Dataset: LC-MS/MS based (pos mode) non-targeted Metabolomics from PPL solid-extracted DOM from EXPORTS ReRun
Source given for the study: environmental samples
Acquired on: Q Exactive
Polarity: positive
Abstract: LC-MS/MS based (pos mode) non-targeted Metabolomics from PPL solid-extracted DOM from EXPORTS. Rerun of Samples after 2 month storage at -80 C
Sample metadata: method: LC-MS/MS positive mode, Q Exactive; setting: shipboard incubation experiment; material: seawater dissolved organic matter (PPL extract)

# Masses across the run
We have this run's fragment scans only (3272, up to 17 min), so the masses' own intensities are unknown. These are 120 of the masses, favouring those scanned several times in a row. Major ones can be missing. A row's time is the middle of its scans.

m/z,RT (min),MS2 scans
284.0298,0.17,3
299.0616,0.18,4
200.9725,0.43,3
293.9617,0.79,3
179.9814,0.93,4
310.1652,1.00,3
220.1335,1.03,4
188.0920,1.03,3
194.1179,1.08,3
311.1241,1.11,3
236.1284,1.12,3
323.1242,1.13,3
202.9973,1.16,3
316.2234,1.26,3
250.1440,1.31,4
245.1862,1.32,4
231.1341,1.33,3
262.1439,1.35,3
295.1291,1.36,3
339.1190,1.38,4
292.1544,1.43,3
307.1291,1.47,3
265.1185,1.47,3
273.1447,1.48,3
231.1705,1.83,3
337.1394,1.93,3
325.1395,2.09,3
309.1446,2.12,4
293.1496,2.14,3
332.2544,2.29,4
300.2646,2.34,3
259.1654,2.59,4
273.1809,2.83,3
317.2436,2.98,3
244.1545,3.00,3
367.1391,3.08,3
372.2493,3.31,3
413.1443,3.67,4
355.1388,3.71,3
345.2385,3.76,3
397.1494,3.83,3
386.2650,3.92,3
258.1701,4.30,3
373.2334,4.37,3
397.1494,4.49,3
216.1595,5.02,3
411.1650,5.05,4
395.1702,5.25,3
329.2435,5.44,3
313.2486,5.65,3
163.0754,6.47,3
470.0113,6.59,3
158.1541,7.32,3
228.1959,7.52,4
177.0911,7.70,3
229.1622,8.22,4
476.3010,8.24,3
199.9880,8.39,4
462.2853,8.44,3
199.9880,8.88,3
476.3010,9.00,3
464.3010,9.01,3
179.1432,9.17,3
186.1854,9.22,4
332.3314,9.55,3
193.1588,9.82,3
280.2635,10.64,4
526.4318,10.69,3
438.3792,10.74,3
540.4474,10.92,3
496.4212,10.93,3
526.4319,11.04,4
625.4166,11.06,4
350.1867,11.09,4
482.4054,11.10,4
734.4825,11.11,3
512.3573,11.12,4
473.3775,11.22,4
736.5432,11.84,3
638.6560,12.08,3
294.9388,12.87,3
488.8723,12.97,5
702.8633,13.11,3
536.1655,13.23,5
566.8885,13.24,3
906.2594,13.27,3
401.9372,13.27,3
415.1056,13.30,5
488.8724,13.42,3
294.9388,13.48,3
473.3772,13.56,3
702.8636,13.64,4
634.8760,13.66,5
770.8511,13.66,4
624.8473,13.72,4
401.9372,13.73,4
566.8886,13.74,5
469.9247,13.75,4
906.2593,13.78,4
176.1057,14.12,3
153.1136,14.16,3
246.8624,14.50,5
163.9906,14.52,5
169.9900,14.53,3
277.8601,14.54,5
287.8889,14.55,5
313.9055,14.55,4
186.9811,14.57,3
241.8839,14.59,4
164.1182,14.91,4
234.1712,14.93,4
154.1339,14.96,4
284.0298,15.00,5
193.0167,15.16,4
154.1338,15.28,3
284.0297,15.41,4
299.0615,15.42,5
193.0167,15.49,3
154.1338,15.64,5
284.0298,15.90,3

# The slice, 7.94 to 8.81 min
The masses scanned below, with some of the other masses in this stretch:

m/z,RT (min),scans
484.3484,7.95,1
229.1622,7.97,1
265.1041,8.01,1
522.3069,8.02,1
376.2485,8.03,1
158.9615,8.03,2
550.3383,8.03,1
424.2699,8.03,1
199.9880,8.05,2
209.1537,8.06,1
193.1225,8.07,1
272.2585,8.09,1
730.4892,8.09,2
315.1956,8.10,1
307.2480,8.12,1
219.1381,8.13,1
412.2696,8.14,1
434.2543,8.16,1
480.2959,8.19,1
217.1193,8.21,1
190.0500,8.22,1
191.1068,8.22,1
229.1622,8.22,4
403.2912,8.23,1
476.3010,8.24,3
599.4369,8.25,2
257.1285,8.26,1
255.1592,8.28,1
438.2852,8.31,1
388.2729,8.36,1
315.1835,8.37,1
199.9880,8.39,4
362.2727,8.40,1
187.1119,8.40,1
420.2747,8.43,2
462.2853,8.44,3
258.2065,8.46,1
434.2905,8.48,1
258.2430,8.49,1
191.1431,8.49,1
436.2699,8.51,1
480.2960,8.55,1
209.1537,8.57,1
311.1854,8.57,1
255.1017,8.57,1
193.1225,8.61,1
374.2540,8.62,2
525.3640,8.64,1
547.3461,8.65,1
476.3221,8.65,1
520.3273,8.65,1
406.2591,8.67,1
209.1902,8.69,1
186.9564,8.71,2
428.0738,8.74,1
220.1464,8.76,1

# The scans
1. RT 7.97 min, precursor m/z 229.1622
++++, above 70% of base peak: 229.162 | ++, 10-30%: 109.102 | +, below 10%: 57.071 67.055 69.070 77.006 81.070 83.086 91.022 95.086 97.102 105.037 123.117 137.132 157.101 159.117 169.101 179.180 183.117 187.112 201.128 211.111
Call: Best ion formula, uncertain: C13H25OS+. (p = 0.56).
Annotated peaks: 229.162: precursor; 179.180: C13H23+ (loss of H2OS); 137.132: C10H17+ (loss of C3H8OS); 123.117: C9H15+; 109.102: C8H13+; 105.037: C4H9OS+; 97.102: C7H13+; 95.086: C7H11+; 91.022: C3H7OS+; 83.086: C6H11+; 81.070: C6H9+; 77.006: C2H5OS+; 69.070: C5H9+; 67.055: C5H7+; 57.071: C4H9+

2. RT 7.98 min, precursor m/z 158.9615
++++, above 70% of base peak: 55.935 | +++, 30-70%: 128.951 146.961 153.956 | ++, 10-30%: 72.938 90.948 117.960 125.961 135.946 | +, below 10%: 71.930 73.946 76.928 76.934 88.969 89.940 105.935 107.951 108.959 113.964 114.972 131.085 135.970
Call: Reads as salt cluster ion. (p = 0.80)

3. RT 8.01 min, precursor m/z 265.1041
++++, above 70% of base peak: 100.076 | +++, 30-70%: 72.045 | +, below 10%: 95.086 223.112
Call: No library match. Formula candidates: C10H21N2O2S2+ 0.16. By mass alone: 100.076 C5H10NO+, 72.045 C3H6NO+.

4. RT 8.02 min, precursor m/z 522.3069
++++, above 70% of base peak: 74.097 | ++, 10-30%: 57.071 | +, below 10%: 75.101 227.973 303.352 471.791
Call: Best ion formula, uncertain: C28H44NO8+. (p = 0.56).
Annotated peaks: 74.097: C4H12N+; 57.071: C4H9+

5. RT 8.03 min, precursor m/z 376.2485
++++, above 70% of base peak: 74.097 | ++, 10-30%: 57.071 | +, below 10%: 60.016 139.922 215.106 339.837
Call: Best ion formula, uncertain: C22H34NO4+. (p = 0.78).
Annotated peaks: 74.097: C4H12N+; 57.071: C4H9+

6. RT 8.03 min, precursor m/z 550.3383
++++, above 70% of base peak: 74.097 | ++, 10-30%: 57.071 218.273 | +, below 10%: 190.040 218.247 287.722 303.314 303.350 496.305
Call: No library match. Formula candidates: C30H48NO8+ 0.27. By mass alone: 74.097 C4H12N+.

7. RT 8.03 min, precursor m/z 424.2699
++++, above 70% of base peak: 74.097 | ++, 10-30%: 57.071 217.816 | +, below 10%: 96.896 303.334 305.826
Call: Best ion formula, uncertain: C23H38NO6+. (p = 0.56).
Annotated peaks: 74.097: C4H12N+; 57.071: C4H9+

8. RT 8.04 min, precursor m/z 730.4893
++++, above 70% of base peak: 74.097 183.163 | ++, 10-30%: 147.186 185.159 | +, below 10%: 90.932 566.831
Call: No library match. Formula candidates: C42H68NO9+ 0.40. By mass alone: 74.097 C4H12N+.

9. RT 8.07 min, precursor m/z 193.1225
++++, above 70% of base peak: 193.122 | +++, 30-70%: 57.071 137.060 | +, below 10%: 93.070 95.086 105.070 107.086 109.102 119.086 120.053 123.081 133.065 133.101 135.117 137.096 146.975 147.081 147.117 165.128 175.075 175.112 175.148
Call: C12H17O2+; most likely C12H16O2 as [M+H]+. No structure assigned. (p = 0.75).
Annotated peaks: 193.122: precursor; 175.112: C12H15O+ (loss of H2O); 165.128: C11H17O+ (loss of CO); 147.117: C11H15+ (loss of CH2O2); 147.081: C10H11O+ (loss of C2H6O); 137.096: C9H13O+ (loss of C3H4O); 137.060: C8H9O2+ (loss of C4H8); 135.117: C10H15+ (loss of C2H2O2); 133.101: C10H13+ (loss of C2H4O2); 133.065: C9H9O+ (loss of C3H8O); 123.081: C8H11O+ (loss of C4H6O); 119.086: C9H11+ (loss of C3H6O2); 109.102: C8H13+ (loss of C4H4O2); 107.086: C8H11+ (loss of C4H6O2); 105.070: C8H9+ (loss of C4H8O2); 95.086: C7H11+ (loss of C5H6O2); 93.070: C7H9+; 57.071: C4H9+

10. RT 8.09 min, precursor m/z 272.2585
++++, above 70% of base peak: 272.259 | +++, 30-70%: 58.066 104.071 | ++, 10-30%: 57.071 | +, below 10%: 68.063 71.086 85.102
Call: Likely 2-(Dodecyldimethylammonio)acetate, CCCCCCCCCCCC[N+](C)(C)CC(=O)[O-] or a close isomer (C16H33NO2, [M+H]+). (p = 0.82). Likely class: Carboxylic acids and derivatives.
Annotated peaks: 272.259: precursor; 104.071: C4H10NO2+; 85.102: C6H13+; 71.086: C5H11+; 58.066: C3H8N+; 57.071: C4H9+

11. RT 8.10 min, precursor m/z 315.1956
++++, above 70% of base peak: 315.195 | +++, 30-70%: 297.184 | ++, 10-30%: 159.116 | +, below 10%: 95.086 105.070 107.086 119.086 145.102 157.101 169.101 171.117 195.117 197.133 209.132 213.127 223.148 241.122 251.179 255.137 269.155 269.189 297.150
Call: The ion is C20H27O3+. (p = 1.00).
Annotated peaks: 315.195: precursor; 269.155: C18H21O2+ (loss of C2H6O); 241.122: C16H17O2+ (loss of C4H10O); 213.127: C15H17O+; 197.133: C15H17+; 195.117: C15H15+; 171.117: C13H15+; 169.101: C13H13+; 157.101: C12H13+; 145.102: C11H13+; 119.086: C9H11+; 107.086: C8H11+; 105.070: C8H9+; 95.086: C7H11+

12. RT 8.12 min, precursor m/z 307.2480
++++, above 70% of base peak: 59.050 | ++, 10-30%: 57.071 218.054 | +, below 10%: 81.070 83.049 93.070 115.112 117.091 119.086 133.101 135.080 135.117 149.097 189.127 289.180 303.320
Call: C16H35O5+; most likely C16H34O5 as [M+H]+. No structure assigned. (p = 0.95). Likely class: Organooxygen compounds.
Annotated peaks: 115.112: C7H15O+; 59.050: C3H7O+; 57.071: C4H9+

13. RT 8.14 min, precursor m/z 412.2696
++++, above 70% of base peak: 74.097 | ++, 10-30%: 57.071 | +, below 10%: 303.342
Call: Best ion formula, uncertain: C22H38NO6+. (p = 0.55).
Annotated peaks: 74.097: C4H12N+; 57.071: C4H9+

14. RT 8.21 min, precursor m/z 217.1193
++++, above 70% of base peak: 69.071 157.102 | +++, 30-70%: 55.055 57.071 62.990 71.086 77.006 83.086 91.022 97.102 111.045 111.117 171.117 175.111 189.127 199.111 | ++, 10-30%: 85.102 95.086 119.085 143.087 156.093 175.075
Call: Best ion formula, uncertain: C12H18NaO2+. This ion alone may not settle the call. (p = 0.64).
Annotated peaks: 175.111: C12H15O+; 157.102: C12H13+; 143.087: C11H11+; 119.085: C9H11+ (loss of C3H7NaO2); 111.117: C8H15+; 111.045: C6H7O2+; 97.102: C7H13+; 95.086: C7H11+; 85.102: C6H13+; 83.086: C6H11+; 71.086: C5H11+; 69.071: C5H9+; 57.071: C4H9+; 55.055: C4H7+

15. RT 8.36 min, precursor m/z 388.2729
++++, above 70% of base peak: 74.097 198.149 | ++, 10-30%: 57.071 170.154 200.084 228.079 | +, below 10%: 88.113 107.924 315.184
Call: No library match. Formula: undetermined. By mass alone: 170.154 C10H20NO+, 74.097 C4H12N+.

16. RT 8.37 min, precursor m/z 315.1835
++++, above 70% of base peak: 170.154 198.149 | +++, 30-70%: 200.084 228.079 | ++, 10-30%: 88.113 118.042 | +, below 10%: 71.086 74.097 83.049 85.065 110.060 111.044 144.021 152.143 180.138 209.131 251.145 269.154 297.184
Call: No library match. Formula: undetermined. By mass alone: 170.154 C10H20NO+, 111.044 C6H7O2+, 88.113 C5H14N+, 85.065 C5H9O+.

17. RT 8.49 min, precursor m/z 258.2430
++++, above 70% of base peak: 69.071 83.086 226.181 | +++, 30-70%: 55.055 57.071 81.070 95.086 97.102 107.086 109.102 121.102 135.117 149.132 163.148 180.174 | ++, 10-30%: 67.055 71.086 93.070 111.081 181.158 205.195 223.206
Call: The ion is C15H32NO2+. (p = 0.99). Likely class: Fatty Acyls.
Annotated peaks: 223.206: C15H27O+ (loss of H2O + NH3); 180.174: C12H22N+; 163.148: C12H19+; 135.117: C10H15+; 121.102: C9H13+; 111.081: C7H11O+; 109.102: C8H13+; 107.086: C8H11+; 97.102: C7H13+; 95.086: C7H11+; 93.070: C7H9+; 83.086: C6H11+; 81.070: C6H9+; 71.086: C5H11+; 69.071: C5H9+; 67.055: C5H7+; 57.071: C4H9+; 55.055: C4H7+

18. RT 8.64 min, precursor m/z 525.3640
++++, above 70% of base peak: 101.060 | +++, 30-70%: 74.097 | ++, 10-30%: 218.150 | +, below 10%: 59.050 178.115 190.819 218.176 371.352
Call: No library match. Formula: undetermined. By mass alone: 101.060 C5H9O2+, 74.097 C4H12N+, 59.050 C3H7O+.

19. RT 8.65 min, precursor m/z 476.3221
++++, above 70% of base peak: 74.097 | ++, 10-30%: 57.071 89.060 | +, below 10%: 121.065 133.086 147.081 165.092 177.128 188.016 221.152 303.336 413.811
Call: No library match. Formula candidates: C24H46NO8+ 0.76. Assuming C24H46NO8+: peaks explained: 177.128 C12H17O+, 147.081 C10H11O+, 133.086 C6H13O3+, 121.065 C8H9O+, 89.060 C4H9O2+, 57.071 C4H9+.

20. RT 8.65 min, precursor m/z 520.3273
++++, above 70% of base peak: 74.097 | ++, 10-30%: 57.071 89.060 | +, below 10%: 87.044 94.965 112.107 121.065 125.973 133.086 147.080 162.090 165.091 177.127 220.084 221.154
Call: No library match. Formula: undetermined. By mass alone: 133.086 C6H13O3+, 89.060 C4H9O2+, 74.097 C4H12N+. Commonly read as 89.060 (polyethylene glycol unit), though other structures fit.

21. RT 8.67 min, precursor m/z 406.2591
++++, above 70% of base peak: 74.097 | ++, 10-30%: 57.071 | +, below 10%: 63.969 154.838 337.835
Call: Best ion formula, uncertain: C23H36NO5+. (p = 0.87).
Annotated peaks: 74.097: C4H12N+; 57.071: C4H9+

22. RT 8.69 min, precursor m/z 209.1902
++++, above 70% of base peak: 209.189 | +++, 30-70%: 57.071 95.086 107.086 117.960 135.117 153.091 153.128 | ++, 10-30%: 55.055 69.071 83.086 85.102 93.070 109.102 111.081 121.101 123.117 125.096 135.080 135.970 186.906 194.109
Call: C14H25O+; most likely C14H24O as [M+H]+. No structure assigned. (p = 0.80).
Annotated peaks: 209.189: precursor; 153.128: C10H17O+ (loss of C4H8); 135.117: C10H15+ (loss of C4H10O); 125.096: C8H13O+ (loss of C6H12); 123.117: C9H15+ (loss of C5H10O); 121.101: C9H13+ (loss of C5H12O); 111.081: C7H11O+ (loss of C7H14); 109.102: C8H13+; 107.086: C8H11+; 95.086: C7H11+; 93.070: C7H9+; 85.102: C6H13+; 83.086: C6H11+; 69.071: C5H9+; 57.071: C4H9+; 55.055: C4H7+

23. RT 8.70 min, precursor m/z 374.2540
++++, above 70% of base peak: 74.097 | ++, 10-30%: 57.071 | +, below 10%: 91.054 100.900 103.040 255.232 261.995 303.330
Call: Best ion formula, uncertain: C19H36NO6+. (p = 0.82).
Annotated peaks: 255.232: C16H31O2+; 74.097: C4H12N+; 57.071: C4H9+

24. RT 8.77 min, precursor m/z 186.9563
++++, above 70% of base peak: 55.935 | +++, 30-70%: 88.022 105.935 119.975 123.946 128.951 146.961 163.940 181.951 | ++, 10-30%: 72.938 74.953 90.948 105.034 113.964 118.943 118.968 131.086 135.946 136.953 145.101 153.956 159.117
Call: Reads as inorganic or metal-containing ion. (p = 0.80)

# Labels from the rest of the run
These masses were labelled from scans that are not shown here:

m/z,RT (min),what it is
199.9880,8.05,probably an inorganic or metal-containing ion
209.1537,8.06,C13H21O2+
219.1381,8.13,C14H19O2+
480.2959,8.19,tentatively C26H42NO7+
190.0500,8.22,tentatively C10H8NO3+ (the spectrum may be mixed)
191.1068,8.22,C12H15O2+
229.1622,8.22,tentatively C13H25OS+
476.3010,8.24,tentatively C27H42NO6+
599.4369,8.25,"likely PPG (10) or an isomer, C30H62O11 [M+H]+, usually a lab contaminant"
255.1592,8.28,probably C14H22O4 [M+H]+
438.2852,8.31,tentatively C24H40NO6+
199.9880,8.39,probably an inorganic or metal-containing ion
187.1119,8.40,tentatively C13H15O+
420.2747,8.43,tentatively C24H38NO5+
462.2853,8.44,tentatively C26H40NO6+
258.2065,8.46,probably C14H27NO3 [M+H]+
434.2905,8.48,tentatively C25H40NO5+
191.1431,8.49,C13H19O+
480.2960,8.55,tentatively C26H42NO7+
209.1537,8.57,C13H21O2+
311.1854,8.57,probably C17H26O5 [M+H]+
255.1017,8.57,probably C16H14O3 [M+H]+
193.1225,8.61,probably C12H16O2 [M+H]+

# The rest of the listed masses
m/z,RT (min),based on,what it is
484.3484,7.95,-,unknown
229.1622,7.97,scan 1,tentatively C13H25OS+
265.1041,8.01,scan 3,unknown
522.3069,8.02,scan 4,tentatively C28H44NO8+
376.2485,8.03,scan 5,tentatively C22H34NO4+
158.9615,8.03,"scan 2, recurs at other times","probably a salt cluster ion (perhaps background, or a peak's tail)"
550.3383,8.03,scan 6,unknown
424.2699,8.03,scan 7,tentatively C23H38NO6+
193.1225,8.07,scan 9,probably C12H16O2 [M+H]+
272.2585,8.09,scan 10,"likely 2-(Dodecyldimethylammonio)acetate or an isomer, C16H33NO2 [M+H]+, usually a lab contaminant"
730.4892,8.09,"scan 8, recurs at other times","unknown (perhaps background, or a peak's tail)"
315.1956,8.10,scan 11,C20H27O3+
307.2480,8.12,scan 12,probably C16H34O5 [M+H]+
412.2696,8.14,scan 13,tentatively C22H38NO6+
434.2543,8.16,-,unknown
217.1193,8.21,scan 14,tentatively C12H18NaO2+
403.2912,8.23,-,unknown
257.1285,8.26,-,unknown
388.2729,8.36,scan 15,unknown
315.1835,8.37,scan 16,unknown
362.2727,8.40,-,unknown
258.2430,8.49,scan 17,C15H32NO2+
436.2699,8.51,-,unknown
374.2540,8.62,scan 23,tentatively C19H36NO6+
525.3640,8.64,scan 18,unknown
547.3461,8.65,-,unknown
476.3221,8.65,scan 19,unknown
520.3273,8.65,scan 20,unknown
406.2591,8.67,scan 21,tentatively C23H36NO5+
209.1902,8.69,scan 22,probably C14H24O [M+H]+
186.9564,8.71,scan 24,probably an inorganic or metal-containing ion
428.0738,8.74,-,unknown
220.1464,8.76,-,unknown